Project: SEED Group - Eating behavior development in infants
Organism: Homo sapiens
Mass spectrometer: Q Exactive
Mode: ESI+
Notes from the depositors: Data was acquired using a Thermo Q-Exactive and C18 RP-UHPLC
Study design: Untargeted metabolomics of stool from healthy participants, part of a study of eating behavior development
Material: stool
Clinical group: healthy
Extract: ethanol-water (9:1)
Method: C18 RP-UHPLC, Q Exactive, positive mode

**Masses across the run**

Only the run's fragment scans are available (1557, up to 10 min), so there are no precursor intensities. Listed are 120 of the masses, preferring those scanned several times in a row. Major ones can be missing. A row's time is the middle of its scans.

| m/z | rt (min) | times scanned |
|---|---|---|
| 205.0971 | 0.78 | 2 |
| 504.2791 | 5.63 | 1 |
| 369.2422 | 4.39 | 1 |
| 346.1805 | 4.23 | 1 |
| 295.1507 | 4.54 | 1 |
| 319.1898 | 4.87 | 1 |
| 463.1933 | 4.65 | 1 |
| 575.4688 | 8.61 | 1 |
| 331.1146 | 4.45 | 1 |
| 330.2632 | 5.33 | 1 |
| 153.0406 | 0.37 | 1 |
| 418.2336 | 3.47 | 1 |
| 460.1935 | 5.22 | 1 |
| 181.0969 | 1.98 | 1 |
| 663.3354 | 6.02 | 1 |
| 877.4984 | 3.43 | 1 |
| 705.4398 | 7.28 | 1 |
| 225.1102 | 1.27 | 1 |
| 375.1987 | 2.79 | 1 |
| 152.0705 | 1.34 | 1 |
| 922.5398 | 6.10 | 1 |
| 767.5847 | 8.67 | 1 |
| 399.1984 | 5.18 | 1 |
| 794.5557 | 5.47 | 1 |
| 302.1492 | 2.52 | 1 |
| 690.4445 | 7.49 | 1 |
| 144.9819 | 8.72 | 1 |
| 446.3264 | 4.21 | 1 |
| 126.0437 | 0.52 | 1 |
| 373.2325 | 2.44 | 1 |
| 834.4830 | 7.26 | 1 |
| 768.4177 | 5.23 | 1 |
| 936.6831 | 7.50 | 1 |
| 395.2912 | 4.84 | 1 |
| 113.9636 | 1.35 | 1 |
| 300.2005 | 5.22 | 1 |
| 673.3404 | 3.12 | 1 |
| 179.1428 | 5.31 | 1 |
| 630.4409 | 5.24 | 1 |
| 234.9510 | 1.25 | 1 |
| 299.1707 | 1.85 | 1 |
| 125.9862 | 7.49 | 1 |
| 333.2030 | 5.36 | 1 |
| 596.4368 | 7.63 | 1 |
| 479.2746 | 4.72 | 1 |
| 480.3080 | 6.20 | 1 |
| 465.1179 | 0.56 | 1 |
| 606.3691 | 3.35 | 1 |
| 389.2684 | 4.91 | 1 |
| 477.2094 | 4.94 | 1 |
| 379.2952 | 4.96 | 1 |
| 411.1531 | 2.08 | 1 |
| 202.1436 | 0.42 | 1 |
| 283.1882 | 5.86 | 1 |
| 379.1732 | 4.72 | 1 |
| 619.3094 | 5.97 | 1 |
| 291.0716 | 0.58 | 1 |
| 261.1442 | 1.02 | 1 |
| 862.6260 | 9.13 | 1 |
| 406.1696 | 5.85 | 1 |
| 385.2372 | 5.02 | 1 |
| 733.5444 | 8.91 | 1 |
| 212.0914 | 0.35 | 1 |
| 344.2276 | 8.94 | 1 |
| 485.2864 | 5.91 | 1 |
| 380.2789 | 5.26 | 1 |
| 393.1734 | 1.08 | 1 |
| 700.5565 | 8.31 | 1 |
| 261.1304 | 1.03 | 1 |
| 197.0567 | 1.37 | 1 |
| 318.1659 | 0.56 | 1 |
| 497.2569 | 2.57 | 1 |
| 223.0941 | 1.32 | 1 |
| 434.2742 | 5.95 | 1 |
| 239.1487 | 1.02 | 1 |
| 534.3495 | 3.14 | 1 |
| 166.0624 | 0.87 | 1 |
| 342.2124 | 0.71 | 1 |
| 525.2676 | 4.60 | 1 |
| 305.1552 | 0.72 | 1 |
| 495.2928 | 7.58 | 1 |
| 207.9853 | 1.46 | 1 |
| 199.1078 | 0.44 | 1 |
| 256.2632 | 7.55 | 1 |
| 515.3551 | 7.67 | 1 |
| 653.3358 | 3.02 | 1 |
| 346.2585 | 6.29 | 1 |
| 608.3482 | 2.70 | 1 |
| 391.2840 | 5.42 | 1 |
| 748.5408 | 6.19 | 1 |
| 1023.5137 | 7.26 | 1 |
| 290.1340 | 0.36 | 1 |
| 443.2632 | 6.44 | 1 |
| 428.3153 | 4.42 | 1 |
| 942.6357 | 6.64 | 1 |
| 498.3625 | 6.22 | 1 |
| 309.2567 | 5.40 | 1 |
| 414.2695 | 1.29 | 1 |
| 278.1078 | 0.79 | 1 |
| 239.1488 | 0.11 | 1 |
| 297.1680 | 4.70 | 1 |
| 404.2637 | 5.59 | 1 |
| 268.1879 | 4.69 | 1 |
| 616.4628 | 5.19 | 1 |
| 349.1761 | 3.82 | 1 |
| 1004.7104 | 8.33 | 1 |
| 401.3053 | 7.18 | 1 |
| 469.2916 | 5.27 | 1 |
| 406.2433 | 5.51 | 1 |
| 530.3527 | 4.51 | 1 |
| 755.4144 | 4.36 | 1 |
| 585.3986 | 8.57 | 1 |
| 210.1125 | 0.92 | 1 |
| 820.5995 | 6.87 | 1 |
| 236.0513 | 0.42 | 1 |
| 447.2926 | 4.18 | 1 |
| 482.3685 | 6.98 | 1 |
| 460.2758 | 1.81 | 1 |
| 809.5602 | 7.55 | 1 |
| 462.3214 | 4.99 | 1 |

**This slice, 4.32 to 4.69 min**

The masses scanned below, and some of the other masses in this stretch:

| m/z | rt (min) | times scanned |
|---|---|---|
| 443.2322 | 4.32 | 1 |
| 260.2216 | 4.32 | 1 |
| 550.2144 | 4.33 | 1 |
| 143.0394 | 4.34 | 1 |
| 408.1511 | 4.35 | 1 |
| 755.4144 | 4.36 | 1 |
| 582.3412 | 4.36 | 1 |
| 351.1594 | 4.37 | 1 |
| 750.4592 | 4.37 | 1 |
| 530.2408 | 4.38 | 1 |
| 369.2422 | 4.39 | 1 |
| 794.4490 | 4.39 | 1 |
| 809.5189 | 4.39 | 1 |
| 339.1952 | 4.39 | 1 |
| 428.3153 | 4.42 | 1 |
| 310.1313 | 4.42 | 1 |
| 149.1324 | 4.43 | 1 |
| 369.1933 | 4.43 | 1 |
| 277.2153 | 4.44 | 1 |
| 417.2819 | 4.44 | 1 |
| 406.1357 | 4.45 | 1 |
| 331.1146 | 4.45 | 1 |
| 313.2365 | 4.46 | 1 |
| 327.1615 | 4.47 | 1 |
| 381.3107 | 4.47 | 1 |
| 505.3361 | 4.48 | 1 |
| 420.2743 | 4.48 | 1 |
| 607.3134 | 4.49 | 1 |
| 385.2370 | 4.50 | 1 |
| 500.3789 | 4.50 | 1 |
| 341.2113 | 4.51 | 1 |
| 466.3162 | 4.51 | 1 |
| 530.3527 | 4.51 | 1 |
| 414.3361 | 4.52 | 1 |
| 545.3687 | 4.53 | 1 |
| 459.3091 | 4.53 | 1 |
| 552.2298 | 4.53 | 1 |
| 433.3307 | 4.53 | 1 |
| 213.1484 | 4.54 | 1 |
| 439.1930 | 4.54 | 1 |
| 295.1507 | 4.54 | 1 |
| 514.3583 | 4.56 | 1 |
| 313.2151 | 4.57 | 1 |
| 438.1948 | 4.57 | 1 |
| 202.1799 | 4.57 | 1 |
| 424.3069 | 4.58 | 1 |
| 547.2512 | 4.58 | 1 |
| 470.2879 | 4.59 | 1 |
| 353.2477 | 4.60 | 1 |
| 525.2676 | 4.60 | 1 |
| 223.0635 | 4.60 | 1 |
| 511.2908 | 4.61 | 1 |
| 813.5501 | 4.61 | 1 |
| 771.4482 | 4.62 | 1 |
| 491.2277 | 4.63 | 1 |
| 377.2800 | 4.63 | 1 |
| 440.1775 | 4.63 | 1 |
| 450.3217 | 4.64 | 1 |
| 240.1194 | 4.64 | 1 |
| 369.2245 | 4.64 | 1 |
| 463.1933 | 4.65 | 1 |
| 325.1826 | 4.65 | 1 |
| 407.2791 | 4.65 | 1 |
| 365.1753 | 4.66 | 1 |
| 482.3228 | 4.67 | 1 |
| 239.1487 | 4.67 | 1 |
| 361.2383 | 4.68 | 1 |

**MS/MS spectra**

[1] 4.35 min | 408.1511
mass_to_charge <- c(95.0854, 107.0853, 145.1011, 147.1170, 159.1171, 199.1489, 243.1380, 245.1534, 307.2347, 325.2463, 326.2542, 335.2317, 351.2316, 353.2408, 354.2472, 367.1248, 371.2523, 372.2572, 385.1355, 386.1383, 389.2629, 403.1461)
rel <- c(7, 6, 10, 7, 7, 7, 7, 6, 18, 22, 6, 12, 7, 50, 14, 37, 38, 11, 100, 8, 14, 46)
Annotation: Low-mass fragments fit 159.1171 C12H15+, 147.1170 C11H15+, 145.1011 C11H13+, 107.0853 C8H11+, 95.0854 C7H11+. No formula scored well. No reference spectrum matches.

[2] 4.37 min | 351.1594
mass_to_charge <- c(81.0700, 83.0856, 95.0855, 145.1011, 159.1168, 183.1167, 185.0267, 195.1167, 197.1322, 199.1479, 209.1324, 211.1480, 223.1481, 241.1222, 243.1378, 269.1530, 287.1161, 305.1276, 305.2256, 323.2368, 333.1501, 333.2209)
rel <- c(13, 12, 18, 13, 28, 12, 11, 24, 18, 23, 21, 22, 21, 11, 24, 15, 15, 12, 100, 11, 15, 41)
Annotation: Losses from the precursor: H2O to 333.1501. Low-mass fragments fit 159.1168 C12H15+, 145.1011 C11H13+, 95.0855 C7H11+, 83.0856 C6H11+, 81.0700 C6H9+. No formula scored well. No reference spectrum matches.

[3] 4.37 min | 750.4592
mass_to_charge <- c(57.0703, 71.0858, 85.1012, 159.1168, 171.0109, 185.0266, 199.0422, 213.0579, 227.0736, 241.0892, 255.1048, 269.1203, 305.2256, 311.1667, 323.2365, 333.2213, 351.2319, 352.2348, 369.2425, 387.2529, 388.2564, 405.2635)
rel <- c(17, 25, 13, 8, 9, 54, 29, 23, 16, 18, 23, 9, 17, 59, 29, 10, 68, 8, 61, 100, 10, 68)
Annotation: Low-mass fragments fit 159.1168 C12H15+, 85.1012 C6H13+, 71.0858 C5H11+, 57.0703 C4H9+. Ranked ion formulas (unconfirmed): C44H64NO9+ 0.09. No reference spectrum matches.

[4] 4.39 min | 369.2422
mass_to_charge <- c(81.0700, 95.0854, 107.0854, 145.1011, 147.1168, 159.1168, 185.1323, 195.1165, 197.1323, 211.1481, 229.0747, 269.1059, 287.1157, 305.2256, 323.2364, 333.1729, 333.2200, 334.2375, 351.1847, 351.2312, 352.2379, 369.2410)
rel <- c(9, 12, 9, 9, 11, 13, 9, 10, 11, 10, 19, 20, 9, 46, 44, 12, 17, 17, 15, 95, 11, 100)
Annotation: The ion is C24H33O3+. Confidence 1.00.
Peaks: m/z 81.0700 C6H9+; m/z 95.0854 C7H11+; m/z 107.0854 C8H11+; m/z 145.1011 C11H13+; m/z 147.1168 C11H15+; m/z 159.1168 C12H15+; m/z 185.1323 C14H17+; m/z 195.1165 C15H15+; m/z 197.1323 C15H17+; m/z 211.1481 C16H19+; m/z 305.2256 C23H29+ loss of CH2O2 + H2O; m/z 323.2364 C23H31O+ loss of CH2O2; m/z 333.2200 C24H29O+ loss of 2 H2O; m/z 351.2312 C24H31O2+ loss of H2O; m/z 352.2379 C24H32O2+•; m/z 369.2410 C24H33O3+ precursor

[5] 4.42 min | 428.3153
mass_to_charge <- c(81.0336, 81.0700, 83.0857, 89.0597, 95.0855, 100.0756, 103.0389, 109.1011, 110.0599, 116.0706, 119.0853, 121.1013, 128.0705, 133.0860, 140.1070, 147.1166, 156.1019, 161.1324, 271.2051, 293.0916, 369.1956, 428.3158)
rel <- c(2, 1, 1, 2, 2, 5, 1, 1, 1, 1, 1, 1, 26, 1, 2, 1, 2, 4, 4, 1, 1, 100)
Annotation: C27H42NO3+; most likely C27H41NO3 as [M+H]+. No structure assigned. Confidence 0.75.
Peaks: m/z 81.0336 C5H5O+; m/z 81.0700 C6H9+; m/z 95.0855 C7H11+; m/z 100.0756 C5H10NO+; m/z 103.0389 C4H7O3+; m/z 109.1011 C8H13+; m/z 128.0705 C6H10NO2+; m/z 140.1070 C8H14NO+; m/z 156.1019 C8H14NO2+; m/z 161.1324 C12H17+; m/z 271.2051 C19H27O+; m/z 428.3158 C27H42NO3+ precursor

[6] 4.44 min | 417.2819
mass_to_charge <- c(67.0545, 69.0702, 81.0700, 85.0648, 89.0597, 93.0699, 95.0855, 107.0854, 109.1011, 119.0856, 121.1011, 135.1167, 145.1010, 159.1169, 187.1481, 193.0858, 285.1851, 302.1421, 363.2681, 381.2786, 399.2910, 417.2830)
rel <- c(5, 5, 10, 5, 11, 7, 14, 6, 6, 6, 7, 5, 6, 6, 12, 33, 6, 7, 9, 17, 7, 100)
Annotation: Low-mass fragments fit 159.1169 C12H15+, 145.1010 C11H13+, 135.1167 C10H15+, 121.1011 C9H13+, 119.0856 C9H11+, 109.1011 C8H13+, 107.0854 C8H11+, 95.0855 C7H11+, 93.0699 C7H9+, 89.0597 C4H9O2+, 85.0648 C5H9O+, 81.0700 C6H9+, 69.0702 C5H9+, 67.0545 C5H7+. Commonly read as 89.0597 (polyethylene glycol unit), though other structures fit. No formula scored well. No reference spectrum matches.

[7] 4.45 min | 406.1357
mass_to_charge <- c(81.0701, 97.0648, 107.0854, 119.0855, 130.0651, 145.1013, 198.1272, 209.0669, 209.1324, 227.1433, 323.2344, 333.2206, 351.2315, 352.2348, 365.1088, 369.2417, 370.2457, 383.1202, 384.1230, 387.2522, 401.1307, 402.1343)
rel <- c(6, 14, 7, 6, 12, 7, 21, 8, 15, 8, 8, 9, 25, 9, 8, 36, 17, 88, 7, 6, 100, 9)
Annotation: Low-mass fragments fit 145.1013 C11H13+, 130.0651 C9H8N+, 119.0855 C9H11+, 107.0854 C8H11+, 97.0648 C6H9O+, 81.0701 C6H9+. No formula scored well. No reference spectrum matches.

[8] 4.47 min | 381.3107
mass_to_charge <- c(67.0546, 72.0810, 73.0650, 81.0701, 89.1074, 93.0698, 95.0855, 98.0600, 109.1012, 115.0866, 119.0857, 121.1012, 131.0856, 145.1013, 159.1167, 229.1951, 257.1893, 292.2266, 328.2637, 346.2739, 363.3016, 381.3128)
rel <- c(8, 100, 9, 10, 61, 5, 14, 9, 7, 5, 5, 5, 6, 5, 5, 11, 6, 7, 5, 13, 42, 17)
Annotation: C22H41N2O3+; most likely C22H40N2O3 as [M+H]+. No structure assigned. Confidence 0.82.
Peaks: m/z 67.0546 C5H7+; m/z 72.0810 C4H10N+; m/z 73.0650 C4H9O+; m/z 81.0701 C6H9+; m/z 89.1074 C4H13N2+; m/z 93.0698 C7H9+; m/z 95.0855 C7H11+; m/z 98.0600 C5H8NO+; m/z 109.1012 C8H13+; m/z 115.0866 C5H11N2O+; m/z 119.0857 C9H11+; m/z 121.1012 C9H13+; m/z 131.0856 C10H11+; m/z 145.1013 C11H13+; m/z 159.1167 C12H15+; m/z 292.2266 C18H30NO2+ loss of C4H11NO; m/z 328.2637 C22H34NO+ loss of 2 H2O + NH3; m/z 346.2739 C22H36NO2+ loss of H2O + NH3; m/z 363.3016 C22H39N2O2+ loss of H2O; m/z 381.3128 C22H41N2O3+ precursor
Ranked candidates for C22H40N2O3 [M+H]+: CCCCCC(O)C=CC1CCC(=O)C1CCCCC(=O)NCCCCN (in silico), p=0.11; other, p=0.89

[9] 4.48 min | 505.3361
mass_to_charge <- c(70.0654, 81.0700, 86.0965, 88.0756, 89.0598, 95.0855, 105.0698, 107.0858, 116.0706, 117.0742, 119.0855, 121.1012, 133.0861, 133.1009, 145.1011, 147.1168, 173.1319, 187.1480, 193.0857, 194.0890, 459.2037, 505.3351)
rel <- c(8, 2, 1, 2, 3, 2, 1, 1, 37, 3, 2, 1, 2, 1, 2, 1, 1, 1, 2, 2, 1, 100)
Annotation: Low-mass fragments fit 145.1011 C11H13+, 116.0706 C5H10NO2+, 95.0855 C7H11+, 89.0598 C4H9O2+, 88.0756 C4H10NO+, 70.0654 C4H8N+. Commonly read as 70.0654 (proline immonium), though other structures fit. No formula scored well. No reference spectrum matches.

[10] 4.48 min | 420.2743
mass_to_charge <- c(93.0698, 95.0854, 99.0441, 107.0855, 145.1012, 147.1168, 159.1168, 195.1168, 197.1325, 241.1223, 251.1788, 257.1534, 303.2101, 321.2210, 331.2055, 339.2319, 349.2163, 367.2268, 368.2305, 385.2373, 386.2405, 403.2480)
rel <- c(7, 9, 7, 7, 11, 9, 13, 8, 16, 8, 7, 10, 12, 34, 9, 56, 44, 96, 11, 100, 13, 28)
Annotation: [M+NH4]+ of C24H34O5. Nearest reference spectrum Dehydrocholic acid, CC(CCC(=O)O)C1CCC2C3C(=O)CC4CC(=O)CCC4(C)C3CC(=O)C12C; the fit is partial, so an isomer is as likely.
Peaks: m/z 93.0698 C7H9+; m/z 95.0854 C7H11+; m/z 107.0855 C8H11+; m/z 145.1012 C11H13+; m/z 147.1168 C11H15+; m/z 159.1168 C12H15+; m/z 195.1168 C15H15+; m/z 197.1325 C15H17+; m/z 257.1534 C17H21O2+; m/z 321.2210 C23H29O+; m/z 331.2055 C24H27O+; m/z 339.2319 C23H31O2+; m/z 349.2163 C24H29O2+; m/z 367.2268 C24H31O3+ loss of 2 H2O + NH3; m/z 385.2373 C24H33O4+ loss of H2O + NH3; m/z 403.2480 C24H35O5+ loss of NH3

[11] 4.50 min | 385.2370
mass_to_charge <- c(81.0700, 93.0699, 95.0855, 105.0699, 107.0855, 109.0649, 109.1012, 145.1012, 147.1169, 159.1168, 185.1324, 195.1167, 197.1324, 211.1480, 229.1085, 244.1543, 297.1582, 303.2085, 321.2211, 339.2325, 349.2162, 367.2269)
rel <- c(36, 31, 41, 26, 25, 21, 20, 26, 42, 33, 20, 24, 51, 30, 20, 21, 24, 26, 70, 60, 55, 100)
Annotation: Comes out with scan 10, and the two masses fit one molecule, C24H34O5, as [M+NH4]+ there and [M+H-H2O]+ here. The ion is then C24H33O4+.
Peaks: m/z 81.0700 C6H9+; m/z 93.0699 C7H9+; m/z 95.0855 C7H11+; m/z 105.0699 C8H9+; m/z 107.0855 C8H11+; m/z 109.0649 C7H9O+; m/z 109.1012 C8H13+; m/z 145.1012 C11H13+; m/z 147.1169 C11H15+; m/z 159.1168 C12H15+; m/z 185.1324 C14H17+; m/z 195.1167 C15H15+; m/z 197.1324 C15H17+; m/z 211.1480 C16H19+; m/z 321.2211 C23H29O+ loss of CH2O2 + H2O; m/z 339.2325 C23H31O2+ loss of CH2O2; m/z 349.2162 C24H29O2+ loss of 2 H2O; m/z 367.2269 C24H31O3+ loss of H2O

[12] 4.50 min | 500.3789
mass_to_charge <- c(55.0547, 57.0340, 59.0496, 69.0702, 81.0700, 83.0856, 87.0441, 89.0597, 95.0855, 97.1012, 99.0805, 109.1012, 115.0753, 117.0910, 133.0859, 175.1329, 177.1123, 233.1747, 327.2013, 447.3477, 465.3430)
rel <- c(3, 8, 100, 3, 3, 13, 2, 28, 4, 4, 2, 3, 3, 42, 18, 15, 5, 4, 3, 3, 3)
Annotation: Likely PPG (8), CC(O)COC(C)COC(C)COC(C)COC(C)COC(C)COC(C)COC(C)CO (C24H50O9, [M+NH4]+). Confidence 0.77.
Peaks: m/z 57.0340 C3H5O+; m/z 59.0496 C3H7O+; m/z 83.0856 C6H11+; m/z 89.0597 C4H9O2+; m/z 97.1012 C7H13+; m/z 117.0910 C6H13O2+; m/z 175.1329 C9H19O3+; m/z 177.1123 C8H17O4+; m/z 233.1747 C12H25O4+
Ranked candidates for C24H50O9 [M+NH4]+: PPG (8), CC(O)COC(C)COC(C)COC(C)COC(C)COC(C)COC(C)COC(C)CO, p=0.77; other, p=0.23

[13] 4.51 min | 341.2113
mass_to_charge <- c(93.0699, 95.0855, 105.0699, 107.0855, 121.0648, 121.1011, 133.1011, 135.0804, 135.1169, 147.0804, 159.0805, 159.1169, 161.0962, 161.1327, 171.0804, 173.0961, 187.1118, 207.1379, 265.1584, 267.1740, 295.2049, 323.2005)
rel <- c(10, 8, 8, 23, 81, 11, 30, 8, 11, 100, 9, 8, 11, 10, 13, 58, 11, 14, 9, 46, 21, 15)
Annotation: The ion is C22H29O3+. Confidence 1.00.
Peaks: m/z 93.0699 C7H9+; m/z 95.0855 C7H11+; m/z 105.0699 C8H9+; m/z 107.0855 C8H11+; m/z 121.0648 C8H9O+; m/z 121.1011 C9H13+; m/z 135.0804 C9H11O+; m/z 135.1169 C10H15+; m/z 147.0804 C10H11O+; m/z 159.0805 C11H11O+; m/z 159.1169 C12H15+; m/z 161.0962 C11H13O+; m/z 161.1327 C12H17+; m/z 171.0804 C12H11O+; m/z 173.0961 C12H13O+; m/z 187.1118 C13H15O+; m/z 207.1379 C13H19O2+; m/z 265.1584 C19H21O+ loss of C3H8O2; m/z 267.1740 C19H23O+ loss of C3H6O2; m/z 295.2049 C21H27O+ loss of CH2O2; m/z 323.2005 C22H27O2+ loss of H2O

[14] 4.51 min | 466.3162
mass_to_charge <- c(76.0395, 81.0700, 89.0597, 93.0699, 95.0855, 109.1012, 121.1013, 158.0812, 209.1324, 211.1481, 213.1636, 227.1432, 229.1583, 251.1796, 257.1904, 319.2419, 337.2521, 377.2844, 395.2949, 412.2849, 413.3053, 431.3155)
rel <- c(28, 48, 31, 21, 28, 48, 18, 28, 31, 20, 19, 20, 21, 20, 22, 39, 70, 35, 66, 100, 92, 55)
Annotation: [M+H]+ of C26H43NO6: glycocholic acid, CC(CCC(=O)NCC(=O)O)C1CCC2C3C(O)CC4CC(O)CCC4(C)C3CC(O)C12C, or an isomer much like it. Confidence 0.94.
Peaks: m/z 76.0395 C2H6NO2+; m/z 81.0700 C6H9+; m/z 93.0699 C7H9+; m/z 95.0855 C7H11+; m/z 109.1012 C8H13+; m/z 121.1013 C9H13+; m/z 158.0812 C7H12NO3+; m/z 209.1324 C16H17+; m/z 211.1481 C16H19+; m/z 213.1636 C16H21+; m/z 227.1432 C16H19O+; m/z 229.1583 C16H21O+; m/z 251.1796 C19H23+; m/z 257.1904 C18H25O+; m/z 319.2419 C24H31+; m/z 337.2521 C24H33O+; m/z 412.2849 C26H38NO3+ loss of 3 H2O
Ranked candidates for C26H43NO6 [M+H]+: glycocholic acid, CC(CCC(=O)NCC(=O)O)C1CCC2C3C(O)CC4CC(O)CCC4(C)C3CC(O)C12C, p=0.20; glycohyocholic acid, CC(CCC(=O)NCC(=O)O)C1CCC2C3C(O)C(O)C4CC(O)CCC4(C)C3CCC12C, p=0.11; CC(CCC(=O)NCC(=O)O)C1CCC2C3(O)CCC4CC(O)CCC4(C)C3CC(O)C12C, p=0.11; CC(CCC(=O)NCC(=O)O)C1CCC2C3CC(O)C4CC(O)CCC4(C)C3CC(O)C12C, p=0.04; other, p=0.54

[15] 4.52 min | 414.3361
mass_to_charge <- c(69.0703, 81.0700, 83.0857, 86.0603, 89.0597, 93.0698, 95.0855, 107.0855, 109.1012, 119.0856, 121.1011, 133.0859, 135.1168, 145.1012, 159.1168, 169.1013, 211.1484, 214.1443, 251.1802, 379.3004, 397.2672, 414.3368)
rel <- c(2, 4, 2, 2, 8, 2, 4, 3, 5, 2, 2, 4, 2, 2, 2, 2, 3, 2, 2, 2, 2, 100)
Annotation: The ion is C27H44NO2+. Confidence 1.00.
Peaks: m/z 69.0703 C5H9+; m/z 81.0700 C6H9+; m/z 83.0857 C6H11+; m/z 93.0698 C7H9+; m/z 95.0855 C7H11+; m/z 107.0855 C8H11+; m/z 109.1012 C8H13+; m/z 119.0856 C9H11+; m/z 121.1011 C9H13+; m/z 135.1168 C10H15+; m/z 145.1012 C11H13+; m/z 159.1168 C12H15+; m/z 169.1013 C13H13+; m/z 211.1484 C16H19+; m/z 379.3004 C27H39O+ loss of H2O + NH3; m/z 414.3368 C27H44NO2+ precursor

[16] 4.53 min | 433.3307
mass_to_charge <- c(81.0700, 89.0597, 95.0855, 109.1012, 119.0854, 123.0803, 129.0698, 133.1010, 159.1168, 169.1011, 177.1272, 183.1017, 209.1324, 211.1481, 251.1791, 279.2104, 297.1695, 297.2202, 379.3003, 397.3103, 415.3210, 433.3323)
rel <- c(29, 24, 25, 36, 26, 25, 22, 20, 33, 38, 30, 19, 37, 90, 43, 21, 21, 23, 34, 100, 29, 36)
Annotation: The ion is C27H45O4+. Confidence 1.00.
Peaks: m/z 81.0700 C6H9+; m/z 95.0855 C7H11+; m/z 109.1012 C8H13+; m/z 119.0854 C9H11+; m/z 123.0803 C8H11O+; m/z 129.0698 C10H9+; m/z 159.1168 C12H15+; m/z 169.1011 C13H13+; m/z 177.1272 C12H17O+; m/z 183.1017 C10H15O3+; m/z 209.1324 C16H17+; m/z 211.1481 C16H19+; m/z 379.3003 C27H39O+ loss of 3 H2O; m/z 397.3103 C27H41O2+ loss of 2 H2O; m/z 415.3210 C27H43O3+ loss of H2O; m/z 433.3323 C27H45O4+ precursor

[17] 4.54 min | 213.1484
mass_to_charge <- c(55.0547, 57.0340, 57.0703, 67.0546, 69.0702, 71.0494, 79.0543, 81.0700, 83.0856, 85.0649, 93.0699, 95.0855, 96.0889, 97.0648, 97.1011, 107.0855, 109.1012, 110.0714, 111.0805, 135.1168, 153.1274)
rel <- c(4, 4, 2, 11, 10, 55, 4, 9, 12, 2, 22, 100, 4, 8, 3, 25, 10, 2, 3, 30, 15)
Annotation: The ion is C12H21O3+. Confidence 1.00.
Peaks: m/z 55.0547 C4H7+; m/z 67.0546 C5H7+; m/z 69.0702 C5H9+; m/z 71.0494 C4H7O+; m/z 79.0543 C6H7+; m/z 81.0700 C6H9+; m/z 83.0856 C6H11+; m/z 93.0699 C7H9+; m/z 95.0855 C7H11+; m/z 97.0648 C6H9O+; m/z 107.0855 C8H11+; m/z 109.1012 C8H13+; m/z 135.1168 C10H15+ loss of C2H6O3; m/z 153.1274 C10H17O+ loss of C2H4O2

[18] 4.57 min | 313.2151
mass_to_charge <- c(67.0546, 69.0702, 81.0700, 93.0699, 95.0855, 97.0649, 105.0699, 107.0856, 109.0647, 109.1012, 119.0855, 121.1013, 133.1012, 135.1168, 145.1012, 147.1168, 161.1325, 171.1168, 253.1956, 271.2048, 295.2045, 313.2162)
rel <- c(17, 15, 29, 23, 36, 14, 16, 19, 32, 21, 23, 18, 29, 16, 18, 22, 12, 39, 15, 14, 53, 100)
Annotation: Losses from the precursor: H2O to 295.2045, C2H2O to 271.2048. Low-mass fragments fit 171.1168 C13H15+, 161.1325 C12H17+, 147.1168 C11H15+, 145.1012 C11H13+, 135.1168 C10H15+, 121.1013 C9H13+, 119.0855 C9H11+, 109.1012 C8H13+, 107.0856 C8H11+, 105.0699 C8H9+, 97.0649 C6H9O+, 95.0855 C7H11+, 93.0699 C7H9+, 81.0700 C6H9+, 69.0702 C5H9+, 67.0546 C5H7+. No formula scored well. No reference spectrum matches.

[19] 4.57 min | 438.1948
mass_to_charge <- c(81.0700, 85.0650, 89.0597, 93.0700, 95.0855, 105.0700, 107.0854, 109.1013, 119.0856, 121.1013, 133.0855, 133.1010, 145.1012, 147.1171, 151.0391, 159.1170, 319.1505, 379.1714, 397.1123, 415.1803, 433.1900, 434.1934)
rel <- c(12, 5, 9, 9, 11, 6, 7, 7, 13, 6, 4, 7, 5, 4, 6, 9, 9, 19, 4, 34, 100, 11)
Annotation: Low-mass fragments fit 159.1170 C12H15+, 121.1013 C9H13+, 119.0856 C9H11+, 109.1013 C8H13+, 107.0854 C8H11+, 105.0700 C8H9+, 95.0855 C7H11+, 93.0700 C7H9+, 89.0597 C4H9O2+, 81.0700 C6H9+. No formula scored well. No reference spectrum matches.

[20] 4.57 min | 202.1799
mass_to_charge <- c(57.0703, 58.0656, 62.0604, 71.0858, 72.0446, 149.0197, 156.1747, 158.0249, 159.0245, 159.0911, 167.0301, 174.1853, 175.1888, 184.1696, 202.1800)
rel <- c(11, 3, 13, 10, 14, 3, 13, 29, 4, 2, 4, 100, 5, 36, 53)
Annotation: C11H24NO2+; most likely C11H23NO2 as [M+H]+. No structure assigned. Confidence 0.98.
Peaks: m/z 57.0703 C4H9+; m/z 62.0604 C2H8NO+; m/z 71.0858 C5H11+; m/z 72.0446 C3H6NO+; m/z 156.1747 C10H22N+ loss of CH2O2; m/z 174.1853 C10H24NO+ loss of CO; m/z 184.1696 C11H22NO+ loss of H2O; m/z 202.1800 C11H24NO2+ precursor
Ranked candidates for C11H23NO2 [M+H]+: CCCCCCCCN(C=O)CCO (in silico), p=0.19; other, p=0.81

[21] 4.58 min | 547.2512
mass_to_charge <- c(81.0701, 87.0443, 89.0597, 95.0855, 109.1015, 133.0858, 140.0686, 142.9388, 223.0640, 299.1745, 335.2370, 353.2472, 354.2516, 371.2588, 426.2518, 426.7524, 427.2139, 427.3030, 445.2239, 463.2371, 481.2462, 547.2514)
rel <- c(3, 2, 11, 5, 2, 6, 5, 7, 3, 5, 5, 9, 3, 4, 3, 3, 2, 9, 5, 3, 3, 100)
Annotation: Low-mass fragments fit 109.1015 C8H13+, 95.0855 C7H11+, 89.0597 C4H9O2+, 87.0443 C4H7O2+, 81.0701 C6H9+. Commonly read as 89.0597 (polyethylene glycol unit), though other structures fit. No formula scored well. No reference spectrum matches.

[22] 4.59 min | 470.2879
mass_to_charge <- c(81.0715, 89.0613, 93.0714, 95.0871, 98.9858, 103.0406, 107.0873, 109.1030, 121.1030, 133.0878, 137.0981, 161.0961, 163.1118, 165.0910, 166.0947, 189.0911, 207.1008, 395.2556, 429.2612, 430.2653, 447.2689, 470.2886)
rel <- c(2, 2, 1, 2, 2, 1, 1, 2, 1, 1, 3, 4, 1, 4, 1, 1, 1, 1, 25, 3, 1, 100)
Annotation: The ion is C26H41NNaO5+. This ion alone may not settle the call. Confidence 0.97.
Peaks: m/z 161.0961 C11H13O+; m/z 163.1118 C11H15O+; m/z 165.0910 C10H13O2+; m/z 207.1008 C12H15O3+; m/z 395.2556 C24H36NaO3+ loss of C2H5NO2; m/z 470.2886 C26H41NNaO5+ precursor

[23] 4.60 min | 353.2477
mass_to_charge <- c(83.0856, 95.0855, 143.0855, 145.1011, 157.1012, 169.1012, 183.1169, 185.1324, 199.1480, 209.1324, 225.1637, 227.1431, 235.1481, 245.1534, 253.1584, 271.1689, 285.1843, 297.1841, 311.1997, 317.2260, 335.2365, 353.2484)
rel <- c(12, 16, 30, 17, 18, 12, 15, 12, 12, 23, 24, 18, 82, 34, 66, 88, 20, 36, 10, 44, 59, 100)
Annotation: The ion is C24H33O2+. Confidence 0.99.
Peaks: m/z 83.0856 C6H11+; m/z 95.0855 C7H11+; m/z 143.0855 C11H11+; m/z 145.1011 C11H13+; m/z 157.1012 C12H13+; m/z 169.1012 C13H13+; m/z 183.1169 C14H15+; m/z 185.1324 C14H17+; m/z 199.1480 C15H19+; m/z 209.1324 C16H17+; m/z 225.1637 C17H21+; m/z 227.1431 C16H19O+; m/z 235.1481 C18H19+; m/z 245.1534 C16H21O2+; m/z 253.1584 C18H21O+; m/z 271.1689 C18H23O2+ loss of C6H10; m/z 285.1843 C19H25O2+ loss of C5H8; m/z 297.1841 C20H25O2+ loss of C4H8; m/z 311.1997 C21H27O2+ loss of C3H6; m/z 317.2260 C24H29+ loss of 2 H2O; m/z 335.2365 C24H31O+ loss of H2O; m/z 353.2484 C24H33O2+ precursor

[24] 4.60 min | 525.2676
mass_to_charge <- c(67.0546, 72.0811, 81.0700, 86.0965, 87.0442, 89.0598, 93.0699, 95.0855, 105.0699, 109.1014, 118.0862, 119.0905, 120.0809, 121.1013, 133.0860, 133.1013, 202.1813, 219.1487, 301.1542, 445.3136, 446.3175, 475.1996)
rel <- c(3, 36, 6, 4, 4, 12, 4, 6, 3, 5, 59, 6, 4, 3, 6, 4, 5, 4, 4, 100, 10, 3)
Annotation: Ion formula probably C27H41O10+. This ion alone may not settle the call. Much of the strong signal is not assigned to this ion.

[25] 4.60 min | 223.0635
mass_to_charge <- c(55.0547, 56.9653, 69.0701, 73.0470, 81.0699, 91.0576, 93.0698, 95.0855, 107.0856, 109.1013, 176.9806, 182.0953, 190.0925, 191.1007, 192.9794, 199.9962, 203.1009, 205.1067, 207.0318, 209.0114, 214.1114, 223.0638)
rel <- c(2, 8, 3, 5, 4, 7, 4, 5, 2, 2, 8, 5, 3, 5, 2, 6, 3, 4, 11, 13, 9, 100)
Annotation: Ion formula probably C9H19S3+.

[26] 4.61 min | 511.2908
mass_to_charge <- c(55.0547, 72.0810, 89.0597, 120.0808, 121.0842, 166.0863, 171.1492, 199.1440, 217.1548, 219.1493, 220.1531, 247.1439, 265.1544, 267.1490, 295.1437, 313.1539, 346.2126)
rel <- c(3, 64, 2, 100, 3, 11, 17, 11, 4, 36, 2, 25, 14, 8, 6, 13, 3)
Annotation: [M+H]+ of C28H38N4O5; probably Bilaid A, CC(C)C(NC(=O)C(N)Cc1ccccc1)C(=O)NC(C(=O)NC(Cc1ccccc1)C(=O)O)C(C)C or a near isomer. Confidence 0.71.
Peaks: m/z 72.0810 C4H10N+; m/z 120.0808 C8H10N+; m/z 166.0863 C9H12NO2+; m/z 171.1492 C9H19N2O+; m/z 199.1440 C10H19N2O2+; m/z 219.1493 C13H19N2O+; m/z 247.1439 C14H19N2O2+; m/z 265.1544 C14H21N2O3+; m/z 267.1490 C17H19N2O+; m/z 295.1437 C18H19N2O2+; m/z 313.1539 C18H21N2O3+

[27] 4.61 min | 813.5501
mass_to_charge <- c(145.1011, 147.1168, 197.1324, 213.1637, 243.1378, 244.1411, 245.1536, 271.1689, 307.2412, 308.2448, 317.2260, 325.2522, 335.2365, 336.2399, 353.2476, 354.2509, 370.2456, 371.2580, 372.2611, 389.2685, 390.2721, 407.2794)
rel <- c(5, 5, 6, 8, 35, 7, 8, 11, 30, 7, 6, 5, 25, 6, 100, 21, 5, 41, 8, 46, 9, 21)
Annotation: The ion is C48H77O10+. Confidence 1.00.
Peaks: m/z 145.1011 C11H13+; m/z 147.1168 C11H15+; m/z 197.1324 C15H17+; m/z 213.1637 C16H21+; m/z 243.1378 C16H19O2+; m/z 245.1536 C16H21O2+; m/z 271.1689 C18H23O2+; m/z 307.2412 C23H31+; m/z 317.2260 C24H29+; m/z 325.2522 C23H33O+; m/z 335.2365 C24H31O+; m/z 353.2476 C24H33O2+; m/z 371.2580 C24H35O3+; m/z 389.2685 C24H37O4+; m/z 407.2794 C24H39O5+

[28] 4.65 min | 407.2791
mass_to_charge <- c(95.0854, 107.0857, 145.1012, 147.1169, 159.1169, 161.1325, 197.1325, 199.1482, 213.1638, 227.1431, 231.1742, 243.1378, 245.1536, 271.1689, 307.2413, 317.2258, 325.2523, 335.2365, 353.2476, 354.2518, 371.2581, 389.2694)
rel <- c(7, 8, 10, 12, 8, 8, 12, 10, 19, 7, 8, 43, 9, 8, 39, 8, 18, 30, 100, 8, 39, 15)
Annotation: [M+H]+ of 3-alpha-7-beta-12-keto (C24H38O5); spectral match. CC(CCC(=O)O)C1CCC2C3C(O)CC4CC(O)CCC4(C)C3CC(=O)C12C.
Peaks: m/z 95.0854 C7H11+; m/z 107.0857 C8H11+; m/z 145.1012 C11H13+; m/z 147.1169 C11H15+; m/z 159.1169 C12H15+; m/z 161.1325 C12H17+; m/z 197.1325 C15H17+; m/z 199.1482 C15H19+; m/z 213.1638 C16H21+; m/z 231.1742 C16H23O+; m/z 245.1536 C16H21O2+; m/z 307.2413 C23H31+; m/z 317.2258 C24H29+; m/z 325.2523 C23H33O+; m/z 335.2365 C24H31O+; m/z 353.2476 C24H33O2+ loss of 3 H2O; m/z 371.2581 C24H35O3+ loss of 2 H2O; m/z 389.2694 C24H37O4+ loss of H2O

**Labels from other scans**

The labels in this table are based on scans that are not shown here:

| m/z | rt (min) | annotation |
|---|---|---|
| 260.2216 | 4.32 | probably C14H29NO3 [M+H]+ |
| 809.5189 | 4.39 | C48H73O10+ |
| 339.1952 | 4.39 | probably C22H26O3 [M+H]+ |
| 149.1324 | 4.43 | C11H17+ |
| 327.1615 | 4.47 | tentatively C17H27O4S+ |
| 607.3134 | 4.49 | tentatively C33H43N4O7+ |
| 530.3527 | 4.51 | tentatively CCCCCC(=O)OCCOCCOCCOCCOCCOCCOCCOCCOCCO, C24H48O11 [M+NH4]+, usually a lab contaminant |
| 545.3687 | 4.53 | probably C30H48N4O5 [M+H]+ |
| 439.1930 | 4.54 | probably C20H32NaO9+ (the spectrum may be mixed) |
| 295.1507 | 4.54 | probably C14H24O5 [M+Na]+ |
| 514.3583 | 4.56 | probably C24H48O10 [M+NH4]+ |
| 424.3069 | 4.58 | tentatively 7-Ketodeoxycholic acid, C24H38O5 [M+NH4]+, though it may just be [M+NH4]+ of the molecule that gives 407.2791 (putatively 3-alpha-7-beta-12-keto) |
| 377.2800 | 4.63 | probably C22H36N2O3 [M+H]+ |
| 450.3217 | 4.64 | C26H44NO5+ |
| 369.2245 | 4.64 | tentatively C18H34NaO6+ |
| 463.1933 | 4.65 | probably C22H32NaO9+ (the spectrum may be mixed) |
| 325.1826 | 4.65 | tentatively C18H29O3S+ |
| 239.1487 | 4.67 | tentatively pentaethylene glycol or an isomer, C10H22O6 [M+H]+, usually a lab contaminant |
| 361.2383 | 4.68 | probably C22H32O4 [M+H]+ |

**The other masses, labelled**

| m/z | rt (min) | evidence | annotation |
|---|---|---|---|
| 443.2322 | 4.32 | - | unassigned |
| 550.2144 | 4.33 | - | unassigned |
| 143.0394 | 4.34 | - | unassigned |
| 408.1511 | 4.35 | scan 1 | unassigned |
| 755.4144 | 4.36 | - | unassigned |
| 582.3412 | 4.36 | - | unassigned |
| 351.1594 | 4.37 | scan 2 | unassigned |
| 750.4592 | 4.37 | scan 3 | unassigned |
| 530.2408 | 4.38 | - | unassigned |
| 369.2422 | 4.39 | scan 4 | C24H33O3+ |
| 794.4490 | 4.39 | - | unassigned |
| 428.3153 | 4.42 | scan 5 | probably C27H41NO3 [M+H]+ |
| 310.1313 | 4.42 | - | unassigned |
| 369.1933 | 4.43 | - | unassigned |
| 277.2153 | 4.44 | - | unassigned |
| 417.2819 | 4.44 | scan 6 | unassigned |
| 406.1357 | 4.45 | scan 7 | unassigned |
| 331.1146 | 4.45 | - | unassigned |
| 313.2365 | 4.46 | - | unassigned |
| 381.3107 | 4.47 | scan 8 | probably C22H40N2O3 [M+H]+ |
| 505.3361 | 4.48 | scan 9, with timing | probably [M+Na]+ of the molecule that gives 500.3789 (likely PPG (8)), usually a lab contaminant |
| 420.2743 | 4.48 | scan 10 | tentatively Dehydrocholic acid or an isomer, C24H34O5 [M+NH4]+ |
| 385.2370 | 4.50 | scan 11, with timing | probably [M+H-H2O]+ of the molecule that gives 420.2743 (tentatively Dehydrocholic acid or an isomer) |
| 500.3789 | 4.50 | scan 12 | likely PPG (8), C24H50O9 [M+NH4]+, usually a lab contaminant |
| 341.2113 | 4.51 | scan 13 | C22H29O3+ |
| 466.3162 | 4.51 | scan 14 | glycocholic acid or an isomer, C26H43NO6 [M+H]+ |
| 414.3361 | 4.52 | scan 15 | C27H44NO2+ |
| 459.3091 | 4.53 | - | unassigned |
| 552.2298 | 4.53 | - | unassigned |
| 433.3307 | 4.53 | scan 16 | C27H45O4+ |
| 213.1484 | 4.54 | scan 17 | C12H21O3+ |
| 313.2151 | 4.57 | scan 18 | unassigned |
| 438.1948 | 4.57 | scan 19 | unassigned |
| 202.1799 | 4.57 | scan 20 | probably C11H23NO2 [M+H]+ |
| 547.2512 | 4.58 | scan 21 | unassigned |
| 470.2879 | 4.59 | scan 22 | probably C26H41NNaO5+ |
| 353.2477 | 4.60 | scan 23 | C24H33O2+ |
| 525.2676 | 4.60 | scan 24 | tentatively C27H41O10+ (the spectrum may be mixed) |
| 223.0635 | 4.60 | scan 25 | tentatively C9H19S3+ |
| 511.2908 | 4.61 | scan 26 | likely Bilaid A or an isomer, C28H38N4O5 [M+H]+ |
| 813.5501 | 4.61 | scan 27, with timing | probably [2M+H]+ of the molecule that gives 407.2791 (putatively 3-alpha-7-beta-12-keto) |
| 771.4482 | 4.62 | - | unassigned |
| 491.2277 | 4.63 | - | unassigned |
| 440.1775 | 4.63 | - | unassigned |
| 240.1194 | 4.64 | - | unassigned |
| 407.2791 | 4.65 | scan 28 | putatively 3-alpha-7-beta-12-keto, C24H38O5 [M+H]+ |
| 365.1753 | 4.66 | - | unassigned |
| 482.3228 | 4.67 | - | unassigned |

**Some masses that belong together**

- At 4.48 min, 2 masses probably come from one molecule, tentatively Dehydrocholic acid or an isomer (C24H34O5): 420.2743 [M+NH4]+ and 385.2370 [M+H-H2O]+.
- At 4.50 min, 2 masses probably come from one molecule, likely PPG (8) (C24H50O9), usually a lab contaminant: 500.3789 [M+NH4]+ and 505.3361 [M+Na]+.
- At 4.65 min, 2 masses probably come from one molecule, putatively 3-alpha-7-beta-12-keto (C24H38O5): 407.2791 [M+H]+ and 813.5501 [2M+H]+.